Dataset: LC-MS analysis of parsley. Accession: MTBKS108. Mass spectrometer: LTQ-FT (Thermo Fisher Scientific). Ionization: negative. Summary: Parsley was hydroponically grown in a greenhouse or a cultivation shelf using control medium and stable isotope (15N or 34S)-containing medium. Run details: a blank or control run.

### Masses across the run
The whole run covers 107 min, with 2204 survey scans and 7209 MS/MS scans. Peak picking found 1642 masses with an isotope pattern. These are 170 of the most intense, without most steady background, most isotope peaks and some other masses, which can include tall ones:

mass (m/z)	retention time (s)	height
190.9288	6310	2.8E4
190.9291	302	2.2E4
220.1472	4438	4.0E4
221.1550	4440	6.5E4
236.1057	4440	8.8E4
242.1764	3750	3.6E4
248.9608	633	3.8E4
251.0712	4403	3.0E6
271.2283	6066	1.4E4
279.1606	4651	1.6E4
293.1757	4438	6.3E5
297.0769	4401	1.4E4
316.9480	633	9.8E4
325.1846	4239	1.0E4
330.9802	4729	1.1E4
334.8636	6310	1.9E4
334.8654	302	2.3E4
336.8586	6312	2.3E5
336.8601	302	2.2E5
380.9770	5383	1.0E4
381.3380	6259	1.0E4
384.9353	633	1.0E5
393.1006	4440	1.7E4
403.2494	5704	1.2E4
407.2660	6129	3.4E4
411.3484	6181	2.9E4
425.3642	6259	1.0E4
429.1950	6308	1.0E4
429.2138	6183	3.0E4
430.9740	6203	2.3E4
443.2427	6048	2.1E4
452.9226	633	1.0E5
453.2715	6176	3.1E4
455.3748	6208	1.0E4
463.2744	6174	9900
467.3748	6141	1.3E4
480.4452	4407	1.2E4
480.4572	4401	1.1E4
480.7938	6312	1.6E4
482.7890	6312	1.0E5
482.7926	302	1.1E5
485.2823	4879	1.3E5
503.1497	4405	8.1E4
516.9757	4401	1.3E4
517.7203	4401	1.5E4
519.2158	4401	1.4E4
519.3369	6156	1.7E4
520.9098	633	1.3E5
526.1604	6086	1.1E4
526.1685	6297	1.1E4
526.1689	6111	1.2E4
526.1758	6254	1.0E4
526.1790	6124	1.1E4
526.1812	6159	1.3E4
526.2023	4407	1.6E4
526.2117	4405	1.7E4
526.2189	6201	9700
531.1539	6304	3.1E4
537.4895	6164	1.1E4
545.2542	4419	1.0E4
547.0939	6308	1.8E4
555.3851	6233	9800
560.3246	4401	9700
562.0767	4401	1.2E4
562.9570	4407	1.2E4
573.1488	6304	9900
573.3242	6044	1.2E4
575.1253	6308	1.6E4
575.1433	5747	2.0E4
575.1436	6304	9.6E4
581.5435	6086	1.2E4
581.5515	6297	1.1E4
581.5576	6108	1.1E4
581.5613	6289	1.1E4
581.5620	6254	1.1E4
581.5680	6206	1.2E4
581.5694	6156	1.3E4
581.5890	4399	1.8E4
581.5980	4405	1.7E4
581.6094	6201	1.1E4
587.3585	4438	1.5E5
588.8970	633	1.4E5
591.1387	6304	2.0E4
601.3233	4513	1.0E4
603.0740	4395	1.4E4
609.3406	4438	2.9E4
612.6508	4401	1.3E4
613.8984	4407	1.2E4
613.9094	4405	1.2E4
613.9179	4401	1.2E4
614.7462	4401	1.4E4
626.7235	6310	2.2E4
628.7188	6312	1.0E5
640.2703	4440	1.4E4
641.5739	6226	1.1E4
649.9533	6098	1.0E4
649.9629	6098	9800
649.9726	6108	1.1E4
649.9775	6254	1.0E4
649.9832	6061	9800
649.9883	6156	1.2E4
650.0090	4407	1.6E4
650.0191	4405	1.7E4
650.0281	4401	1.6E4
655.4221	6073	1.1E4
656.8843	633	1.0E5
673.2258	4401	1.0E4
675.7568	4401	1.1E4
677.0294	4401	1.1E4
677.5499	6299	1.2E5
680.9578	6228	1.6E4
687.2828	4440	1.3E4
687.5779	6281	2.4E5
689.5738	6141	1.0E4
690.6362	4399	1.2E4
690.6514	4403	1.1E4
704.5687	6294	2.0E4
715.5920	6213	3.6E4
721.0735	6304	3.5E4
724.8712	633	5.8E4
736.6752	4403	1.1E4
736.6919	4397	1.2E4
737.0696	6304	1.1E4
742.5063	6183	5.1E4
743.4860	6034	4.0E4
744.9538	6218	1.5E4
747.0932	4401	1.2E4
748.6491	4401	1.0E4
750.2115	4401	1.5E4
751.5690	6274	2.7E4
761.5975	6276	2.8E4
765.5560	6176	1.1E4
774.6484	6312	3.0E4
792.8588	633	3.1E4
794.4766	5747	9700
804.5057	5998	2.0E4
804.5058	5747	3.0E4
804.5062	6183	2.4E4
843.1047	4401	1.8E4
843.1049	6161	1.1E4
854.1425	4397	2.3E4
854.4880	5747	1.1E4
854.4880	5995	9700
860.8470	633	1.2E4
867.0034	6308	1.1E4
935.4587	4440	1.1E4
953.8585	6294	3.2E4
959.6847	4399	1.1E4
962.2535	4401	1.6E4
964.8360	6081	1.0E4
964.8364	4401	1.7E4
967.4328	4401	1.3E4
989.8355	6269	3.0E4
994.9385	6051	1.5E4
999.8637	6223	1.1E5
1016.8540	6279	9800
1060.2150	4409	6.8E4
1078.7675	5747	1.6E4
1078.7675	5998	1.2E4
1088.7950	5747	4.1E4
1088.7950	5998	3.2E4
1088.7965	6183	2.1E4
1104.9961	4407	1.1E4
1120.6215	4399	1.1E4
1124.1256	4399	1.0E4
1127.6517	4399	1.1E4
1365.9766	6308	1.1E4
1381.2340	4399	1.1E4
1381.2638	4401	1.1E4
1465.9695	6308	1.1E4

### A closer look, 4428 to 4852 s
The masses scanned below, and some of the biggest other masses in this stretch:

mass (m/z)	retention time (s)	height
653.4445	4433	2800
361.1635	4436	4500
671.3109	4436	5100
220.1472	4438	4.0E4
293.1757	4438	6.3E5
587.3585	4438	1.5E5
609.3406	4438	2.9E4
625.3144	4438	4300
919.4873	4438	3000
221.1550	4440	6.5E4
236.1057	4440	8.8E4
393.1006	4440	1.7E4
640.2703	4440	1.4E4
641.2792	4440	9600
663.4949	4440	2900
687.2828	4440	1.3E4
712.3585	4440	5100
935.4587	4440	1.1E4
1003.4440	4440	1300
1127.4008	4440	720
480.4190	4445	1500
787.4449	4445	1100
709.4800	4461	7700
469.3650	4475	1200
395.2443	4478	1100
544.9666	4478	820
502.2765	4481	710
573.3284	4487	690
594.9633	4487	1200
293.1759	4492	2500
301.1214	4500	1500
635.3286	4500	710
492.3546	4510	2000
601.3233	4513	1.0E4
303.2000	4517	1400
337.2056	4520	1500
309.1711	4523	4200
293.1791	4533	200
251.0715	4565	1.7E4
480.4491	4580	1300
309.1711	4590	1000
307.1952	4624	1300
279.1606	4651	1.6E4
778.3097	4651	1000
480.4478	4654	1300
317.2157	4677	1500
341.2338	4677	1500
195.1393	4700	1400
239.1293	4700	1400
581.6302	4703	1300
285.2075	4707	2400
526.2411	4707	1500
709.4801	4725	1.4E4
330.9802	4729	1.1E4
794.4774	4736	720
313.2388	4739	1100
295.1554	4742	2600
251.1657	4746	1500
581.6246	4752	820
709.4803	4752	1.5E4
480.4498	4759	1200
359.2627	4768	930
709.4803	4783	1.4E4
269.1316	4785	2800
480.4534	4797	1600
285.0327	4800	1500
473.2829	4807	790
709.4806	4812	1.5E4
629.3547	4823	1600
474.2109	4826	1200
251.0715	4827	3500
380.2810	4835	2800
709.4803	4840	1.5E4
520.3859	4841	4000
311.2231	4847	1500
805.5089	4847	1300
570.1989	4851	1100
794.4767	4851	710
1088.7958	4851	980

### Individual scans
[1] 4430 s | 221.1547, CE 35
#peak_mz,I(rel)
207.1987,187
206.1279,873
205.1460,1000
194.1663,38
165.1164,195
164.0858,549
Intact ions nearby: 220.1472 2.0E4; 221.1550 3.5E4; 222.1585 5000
Best ion formula, uncertain: C14H21O2-. Some main peaks are unassigned, so the spectrum may be mixed.

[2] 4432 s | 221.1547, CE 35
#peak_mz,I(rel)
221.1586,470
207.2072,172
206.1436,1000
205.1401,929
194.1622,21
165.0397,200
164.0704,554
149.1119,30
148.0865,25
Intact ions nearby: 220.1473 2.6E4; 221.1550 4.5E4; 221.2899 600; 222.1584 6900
Best ion formula, uncertain: C14H21O2-. A better scan would help confirm this. Some main peaks are unassigned, so the spectrum may be mixed.

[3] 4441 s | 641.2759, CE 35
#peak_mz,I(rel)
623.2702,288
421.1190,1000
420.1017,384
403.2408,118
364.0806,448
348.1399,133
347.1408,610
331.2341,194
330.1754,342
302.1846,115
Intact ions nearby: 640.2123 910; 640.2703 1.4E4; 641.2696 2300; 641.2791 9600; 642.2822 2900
Candidate ion formulas, none certain: C34H40F3N4O3S- 0.11.

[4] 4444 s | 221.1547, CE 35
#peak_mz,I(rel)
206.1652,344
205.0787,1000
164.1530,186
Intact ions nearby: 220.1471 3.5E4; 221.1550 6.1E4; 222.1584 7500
Best ion formula, uncertain: C14H21O2-. A better scan would help confirm this. Some main peaks are unassigned, so the spectrum may be mixed.

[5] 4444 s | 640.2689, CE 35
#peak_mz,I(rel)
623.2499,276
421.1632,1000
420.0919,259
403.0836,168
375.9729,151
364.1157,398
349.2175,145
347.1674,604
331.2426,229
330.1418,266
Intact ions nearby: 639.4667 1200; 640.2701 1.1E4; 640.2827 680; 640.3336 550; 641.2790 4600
Candidate ion formulas, none certain: C33H42N3O8S- 0.10.

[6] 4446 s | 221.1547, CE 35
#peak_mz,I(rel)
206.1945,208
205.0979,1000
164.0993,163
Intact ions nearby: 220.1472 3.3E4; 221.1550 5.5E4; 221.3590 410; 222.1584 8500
Best ion formula, uncertain: C14H21O2-. A better scan would help confirm this. Some main peaks are unassigned, so the spectrum may be mixed.

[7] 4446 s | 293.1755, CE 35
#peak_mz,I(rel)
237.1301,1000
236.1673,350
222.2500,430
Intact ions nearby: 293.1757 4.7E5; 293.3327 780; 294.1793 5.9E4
Best ion formula, uncertain: C17H25O4-. A better scan would help confirm this.

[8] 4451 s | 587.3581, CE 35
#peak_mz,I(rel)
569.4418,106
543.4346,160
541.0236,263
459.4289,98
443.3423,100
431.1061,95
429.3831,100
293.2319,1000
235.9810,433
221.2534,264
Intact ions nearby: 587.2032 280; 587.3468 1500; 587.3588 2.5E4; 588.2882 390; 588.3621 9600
Best ion formula, uncertain: C34H51O8-. Some main peaks are unassigned, so the spectrum may be mixed.

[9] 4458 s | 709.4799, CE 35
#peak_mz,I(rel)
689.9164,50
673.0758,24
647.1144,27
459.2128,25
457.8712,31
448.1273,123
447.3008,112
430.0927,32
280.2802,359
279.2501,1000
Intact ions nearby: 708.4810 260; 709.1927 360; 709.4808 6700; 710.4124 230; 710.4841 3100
Best ion formula, uncertain: C40H70O8P-. A better scan would help confirm this. Some main peaks are unassigned, so the spectrum may be mixed.

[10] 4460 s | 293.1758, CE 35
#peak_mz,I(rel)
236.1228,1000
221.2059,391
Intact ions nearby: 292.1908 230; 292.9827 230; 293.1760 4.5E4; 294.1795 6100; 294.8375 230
Best ion formula, uncertain: C17H25O4-. A better scan would help confirm this.

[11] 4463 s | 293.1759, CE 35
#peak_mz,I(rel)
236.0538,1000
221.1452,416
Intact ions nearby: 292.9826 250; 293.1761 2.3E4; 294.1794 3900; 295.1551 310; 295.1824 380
Best ion formula, uncertain: C17H25O4-. Some main peaks are unassigned, so the spectrum may be mixed.

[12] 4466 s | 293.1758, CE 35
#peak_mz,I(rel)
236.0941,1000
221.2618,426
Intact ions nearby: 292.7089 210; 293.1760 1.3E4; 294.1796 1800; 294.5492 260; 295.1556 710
Best ion formula, uncertain: C17H25O4-. Some main peaks are unassigned, so the spectrum may be mixed.

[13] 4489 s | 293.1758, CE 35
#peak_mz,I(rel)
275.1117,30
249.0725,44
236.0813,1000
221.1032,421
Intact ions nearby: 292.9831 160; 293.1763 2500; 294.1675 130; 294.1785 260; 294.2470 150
Best ion formula, uncertain: C17H25O4-. A better scan would help confirm this. Some main peaks are unassigned, so the spectrum may be mixed.

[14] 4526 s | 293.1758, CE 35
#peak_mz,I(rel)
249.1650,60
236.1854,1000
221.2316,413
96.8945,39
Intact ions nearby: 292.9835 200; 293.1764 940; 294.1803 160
Best ion formula, uncertain: C17H25O4-. A better scan would help confirm this. Some main peaks are unassigned, so the spectrum may be mixed.

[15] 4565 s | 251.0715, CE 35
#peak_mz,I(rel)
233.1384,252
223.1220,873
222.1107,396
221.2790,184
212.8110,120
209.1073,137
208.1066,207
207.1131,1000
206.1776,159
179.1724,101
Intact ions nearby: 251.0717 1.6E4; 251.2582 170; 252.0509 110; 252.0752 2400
Best ion formula, uncertain: C16H11O3-. A better scan would help confirm this.

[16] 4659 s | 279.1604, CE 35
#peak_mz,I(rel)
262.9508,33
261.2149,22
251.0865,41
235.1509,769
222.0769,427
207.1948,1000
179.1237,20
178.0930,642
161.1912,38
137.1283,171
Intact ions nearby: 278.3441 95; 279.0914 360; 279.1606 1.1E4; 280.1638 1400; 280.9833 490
Best ion formula, uncertain: C16H23O4-. A better scan would help confirm this. Some main peaks are unassigned, so the spectrum may be mixed.

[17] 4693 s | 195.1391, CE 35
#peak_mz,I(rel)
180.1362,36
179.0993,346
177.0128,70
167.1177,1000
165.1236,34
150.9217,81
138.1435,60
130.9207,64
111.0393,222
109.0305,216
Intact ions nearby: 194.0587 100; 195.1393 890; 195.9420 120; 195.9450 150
Best ion formula, uncertain: C12H19O2-. A better scan would help confirm this. Some main peaks are unassigned, so the spectrum may be mixed.

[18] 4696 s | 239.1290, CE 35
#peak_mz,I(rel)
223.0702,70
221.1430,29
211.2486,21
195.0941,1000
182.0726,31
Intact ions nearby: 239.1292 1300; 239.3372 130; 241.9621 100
Best ion formula, uncertain: C13H19O4-. Some main peaks are unassigned, so the spectrum may be mixed.

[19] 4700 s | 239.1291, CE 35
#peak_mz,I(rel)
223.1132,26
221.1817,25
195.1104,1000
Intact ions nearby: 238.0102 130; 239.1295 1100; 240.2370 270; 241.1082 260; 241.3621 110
Best ion formula, uncertain: C13H19O4-. A better scan would help confirm this. Some main peaks are unassigned, so the spectrum may be mixed.

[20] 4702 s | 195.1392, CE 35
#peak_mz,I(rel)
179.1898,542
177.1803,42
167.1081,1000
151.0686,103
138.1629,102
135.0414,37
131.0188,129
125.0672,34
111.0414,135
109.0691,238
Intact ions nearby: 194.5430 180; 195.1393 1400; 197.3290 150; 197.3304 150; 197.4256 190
Best ion formula, uncertain: C12H19O2-. Some main peaks are unassigned, so the spectrum may be mixed.

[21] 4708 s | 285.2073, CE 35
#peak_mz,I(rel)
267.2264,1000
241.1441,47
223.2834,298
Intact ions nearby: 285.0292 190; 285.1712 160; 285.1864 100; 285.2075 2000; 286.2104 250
Best ion formula, uncertain: C16H29O4-. Some main peaks are unassigned, so the spectrum may be mixed.

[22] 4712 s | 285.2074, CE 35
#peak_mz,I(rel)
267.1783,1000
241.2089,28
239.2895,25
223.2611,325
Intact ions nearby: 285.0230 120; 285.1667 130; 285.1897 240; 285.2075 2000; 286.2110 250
Best ion formula, uncertain: C16H29O4-. Some main peaks are unassigned, so the spectrum may be mixed.

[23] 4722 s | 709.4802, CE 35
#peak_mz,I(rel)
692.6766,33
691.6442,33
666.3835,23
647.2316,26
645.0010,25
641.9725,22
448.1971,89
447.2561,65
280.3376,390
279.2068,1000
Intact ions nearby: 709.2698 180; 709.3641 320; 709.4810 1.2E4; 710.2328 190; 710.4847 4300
Best ion formula, uncertain: C40H70O8P-. A better scan would help confirm this.

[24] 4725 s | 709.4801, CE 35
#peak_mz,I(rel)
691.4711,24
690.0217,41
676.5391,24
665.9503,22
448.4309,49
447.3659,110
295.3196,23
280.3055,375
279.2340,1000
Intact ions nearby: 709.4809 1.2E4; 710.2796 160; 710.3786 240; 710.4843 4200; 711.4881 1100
[M-H]- of C40H71O8P; a weak lead is CCCCCC=CCC=CCCCCCCCC(=O)OCC(COP(=O)(O)OC)OC(=O)CCCCCCCC=CCC=CCCCCC or something close to it. A better scan would help confirm this. (p = 0.69).
Peaks:
  279.2340 C18H31O2-

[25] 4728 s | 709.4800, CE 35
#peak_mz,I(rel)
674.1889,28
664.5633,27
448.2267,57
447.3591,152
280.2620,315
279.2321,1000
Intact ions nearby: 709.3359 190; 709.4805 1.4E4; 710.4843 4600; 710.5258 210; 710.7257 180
[M-H]- of C40H71O8P; a weak lead is CCCCCC=CCC=CCCCCCCCC(=O)OCC(COP(=O)(O)OC)OC(=O)CCCCCCCC=CCC=CCCCCC or something close to it. A better scan would help confirm this. (p = 0.69).
Peaks:
  279.2321 C18H31O2-
  447.3591 C25H52O4P-

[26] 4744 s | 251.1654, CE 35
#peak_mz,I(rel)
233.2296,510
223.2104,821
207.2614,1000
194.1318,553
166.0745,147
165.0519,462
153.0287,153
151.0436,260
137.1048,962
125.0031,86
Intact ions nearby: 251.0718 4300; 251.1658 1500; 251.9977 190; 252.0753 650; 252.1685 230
Best ion formula, uncertain: C15H23O3-. Some main peaks are unassigned, so the spectrum may be mixed. The spectrum may be mixed.

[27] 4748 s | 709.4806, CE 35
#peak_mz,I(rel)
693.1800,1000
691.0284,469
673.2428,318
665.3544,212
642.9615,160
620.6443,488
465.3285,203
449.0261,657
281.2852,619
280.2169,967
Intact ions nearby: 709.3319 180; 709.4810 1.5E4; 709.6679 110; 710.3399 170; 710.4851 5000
Best ion formula, uncertain: C40H70O8P-. A better scan would help confirm this. Some main peaks are unassigned, so the spectrum may be mixed.

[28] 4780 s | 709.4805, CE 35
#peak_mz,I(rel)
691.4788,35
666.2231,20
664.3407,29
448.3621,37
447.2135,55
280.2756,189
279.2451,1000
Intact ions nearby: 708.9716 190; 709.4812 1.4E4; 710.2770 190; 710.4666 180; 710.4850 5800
Best ion formula, uncertain: C40H70O8P-. A better scan would help confirm this. (p = 0.73).
Ranked candidates for C40H71O8P [M-H]-:
  CCCCC=CCC=CCCCCCCCC(=O)OCC(COP(=O)(O)OCC)OC(=O)CCCCCCCC=CCC=CCCCCC 9%
  CCCCCC=CCC=CCCCCCCCC(=O)OCC(COP(=O)(O)OC)OC(=O)CCCCCCCC=CCC=CCCCCC 5%
  CCCC=CCC=CCCCCCCCC(=O)OCC(COP(=O)(O)OCCC)OC(=O)CCCCCCCC=CCC=CCCCCC 3%
  other 83%
Peaks:
  447.2135 C21H36O8P-

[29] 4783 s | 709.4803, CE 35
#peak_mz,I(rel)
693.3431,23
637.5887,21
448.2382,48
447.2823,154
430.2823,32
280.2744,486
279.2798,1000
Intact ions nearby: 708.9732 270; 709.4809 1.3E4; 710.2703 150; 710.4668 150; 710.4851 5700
Best ion formula, uncertain: C40H70O8P-. A better scan would help confirm this. Some main peaks are unassigned, so the spectrum may be mixed.

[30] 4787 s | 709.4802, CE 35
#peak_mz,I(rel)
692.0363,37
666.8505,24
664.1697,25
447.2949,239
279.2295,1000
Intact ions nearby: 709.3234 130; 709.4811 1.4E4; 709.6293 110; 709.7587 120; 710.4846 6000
Best ion formula, uncertain: C40H70O8P-. Some main peaks are unassigned, so the spectrum may be mixed.

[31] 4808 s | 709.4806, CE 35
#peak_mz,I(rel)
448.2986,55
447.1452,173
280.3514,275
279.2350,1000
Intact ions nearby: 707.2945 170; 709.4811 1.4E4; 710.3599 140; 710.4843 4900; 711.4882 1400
Best ion formula, uncertain: C40H70O8P-. A better scan would help confirm this.

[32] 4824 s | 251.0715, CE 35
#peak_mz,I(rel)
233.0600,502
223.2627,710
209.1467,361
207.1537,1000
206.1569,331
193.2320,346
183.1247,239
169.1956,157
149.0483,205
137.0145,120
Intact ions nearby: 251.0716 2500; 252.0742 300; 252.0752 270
Losses from the precursor: H2O to 233.0600.

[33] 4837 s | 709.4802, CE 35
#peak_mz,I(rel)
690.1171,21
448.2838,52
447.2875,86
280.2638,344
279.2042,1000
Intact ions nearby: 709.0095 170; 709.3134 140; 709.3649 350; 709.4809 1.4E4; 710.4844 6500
Candidate ion formulas, none certain: C42H65N2O7- 0.33.

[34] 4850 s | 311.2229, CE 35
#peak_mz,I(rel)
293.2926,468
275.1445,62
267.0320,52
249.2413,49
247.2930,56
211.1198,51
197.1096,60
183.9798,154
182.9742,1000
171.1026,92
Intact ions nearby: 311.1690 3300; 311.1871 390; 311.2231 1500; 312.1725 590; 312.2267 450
Best ion formula, uncertain: C18H31O4-. A better scan would help confirm this. Some main peaks are unassigned, so the spectrum may be mixed. The spectrum may be mixed.

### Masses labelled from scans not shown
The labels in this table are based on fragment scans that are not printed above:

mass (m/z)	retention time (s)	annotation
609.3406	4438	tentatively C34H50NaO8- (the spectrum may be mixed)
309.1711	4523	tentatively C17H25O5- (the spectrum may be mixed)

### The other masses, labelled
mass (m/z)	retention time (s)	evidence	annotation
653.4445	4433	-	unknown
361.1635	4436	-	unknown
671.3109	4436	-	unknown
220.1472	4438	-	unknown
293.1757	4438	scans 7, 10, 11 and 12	tentatively C17H25O4-
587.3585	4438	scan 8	tentatively C34H51O8- (the spectrum may be mixed)
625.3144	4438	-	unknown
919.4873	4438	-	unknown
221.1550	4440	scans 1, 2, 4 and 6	tentatively C14H21O2- (the spectrum may be mixed)
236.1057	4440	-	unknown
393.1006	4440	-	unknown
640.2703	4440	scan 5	unknown
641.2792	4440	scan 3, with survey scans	probably an isotope peak of 640.2703
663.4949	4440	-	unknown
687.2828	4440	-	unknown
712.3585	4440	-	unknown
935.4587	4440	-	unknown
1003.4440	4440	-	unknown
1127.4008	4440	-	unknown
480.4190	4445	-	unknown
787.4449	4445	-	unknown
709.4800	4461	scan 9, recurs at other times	tentatively C40H70O8P- (the spectrum may be mixed) (perhaps background, or a peak's tail)
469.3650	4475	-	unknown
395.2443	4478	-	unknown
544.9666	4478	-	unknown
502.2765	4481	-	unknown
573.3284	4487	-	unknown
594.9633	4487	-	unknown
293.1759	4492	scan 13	tentatively C17H25O4- (the spectrum may be mixed)
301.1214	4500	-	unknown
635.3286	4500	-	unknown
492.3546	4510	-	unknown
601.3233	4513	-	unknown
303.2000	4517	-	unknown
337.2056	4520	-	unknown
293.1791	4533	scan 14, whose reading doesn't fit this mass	unknown
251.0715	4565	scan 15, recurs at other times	tentatively C16H11O3- (perhaps background, or a peak's tail)
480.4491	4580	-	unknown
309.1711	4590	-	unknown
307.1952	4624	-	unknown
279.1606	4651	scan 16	tentatively C16H23O4- (the spectrum may be mixed)
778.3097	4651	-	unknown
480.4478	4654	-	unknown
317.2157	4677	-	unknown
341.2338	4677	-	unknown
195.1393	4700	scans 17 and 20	tentatively C12H19O2- (the spectrum may be mixed)
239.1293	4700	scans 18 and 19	tentatively C13H19O4- (the spectrum may be mixed)
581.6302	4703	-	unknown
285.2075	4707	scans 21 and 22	tentatively C16H29O4- (the spectrum may be mixed)
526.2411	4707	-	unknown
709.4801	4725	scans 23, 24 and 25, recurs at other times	tentatively CCCCCC=CCC=CCCCCCCCC(=O)OCC(COP(=O)(O)OC)OC(=O)CCCCCCCC=CCC=CCCCCC or an isomer, C40H71O8P [M-H]- (perhaps background, or a peak's tail)
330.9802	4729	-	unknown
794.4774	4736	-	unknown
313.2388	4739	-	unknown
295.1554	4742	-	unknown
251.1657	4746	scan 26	tentatively C15H23O3- (the spectrum may be mixed)
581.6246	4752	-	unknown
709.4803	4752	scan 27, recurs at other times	tentatively C40H70O8P- (the spectrum may be mixed) (perhaps background, or a peak's tail)
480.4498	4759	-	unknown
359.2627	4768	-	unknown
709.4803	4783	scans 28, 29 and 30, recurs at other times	tentatively C40H70O8P- (perhaps background, or a peak's tail)
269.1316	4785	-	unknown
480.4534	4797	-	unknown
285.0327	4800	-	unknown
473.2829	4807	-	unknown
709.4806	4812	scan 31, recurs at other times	tentatively C40H70O8P- (perhaps background, or a peak's tail)
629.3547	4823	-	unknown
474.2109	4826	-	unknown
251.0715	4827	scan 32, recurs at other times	unknown (perhaps background, or a peak's tail)
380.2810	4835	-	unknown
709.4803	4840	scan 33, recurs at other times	unknown (perhaps background, or a peak's tail)
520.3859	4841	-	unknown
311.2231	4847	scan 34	tentatively C18H31O4- (the spectrum may be mixed)
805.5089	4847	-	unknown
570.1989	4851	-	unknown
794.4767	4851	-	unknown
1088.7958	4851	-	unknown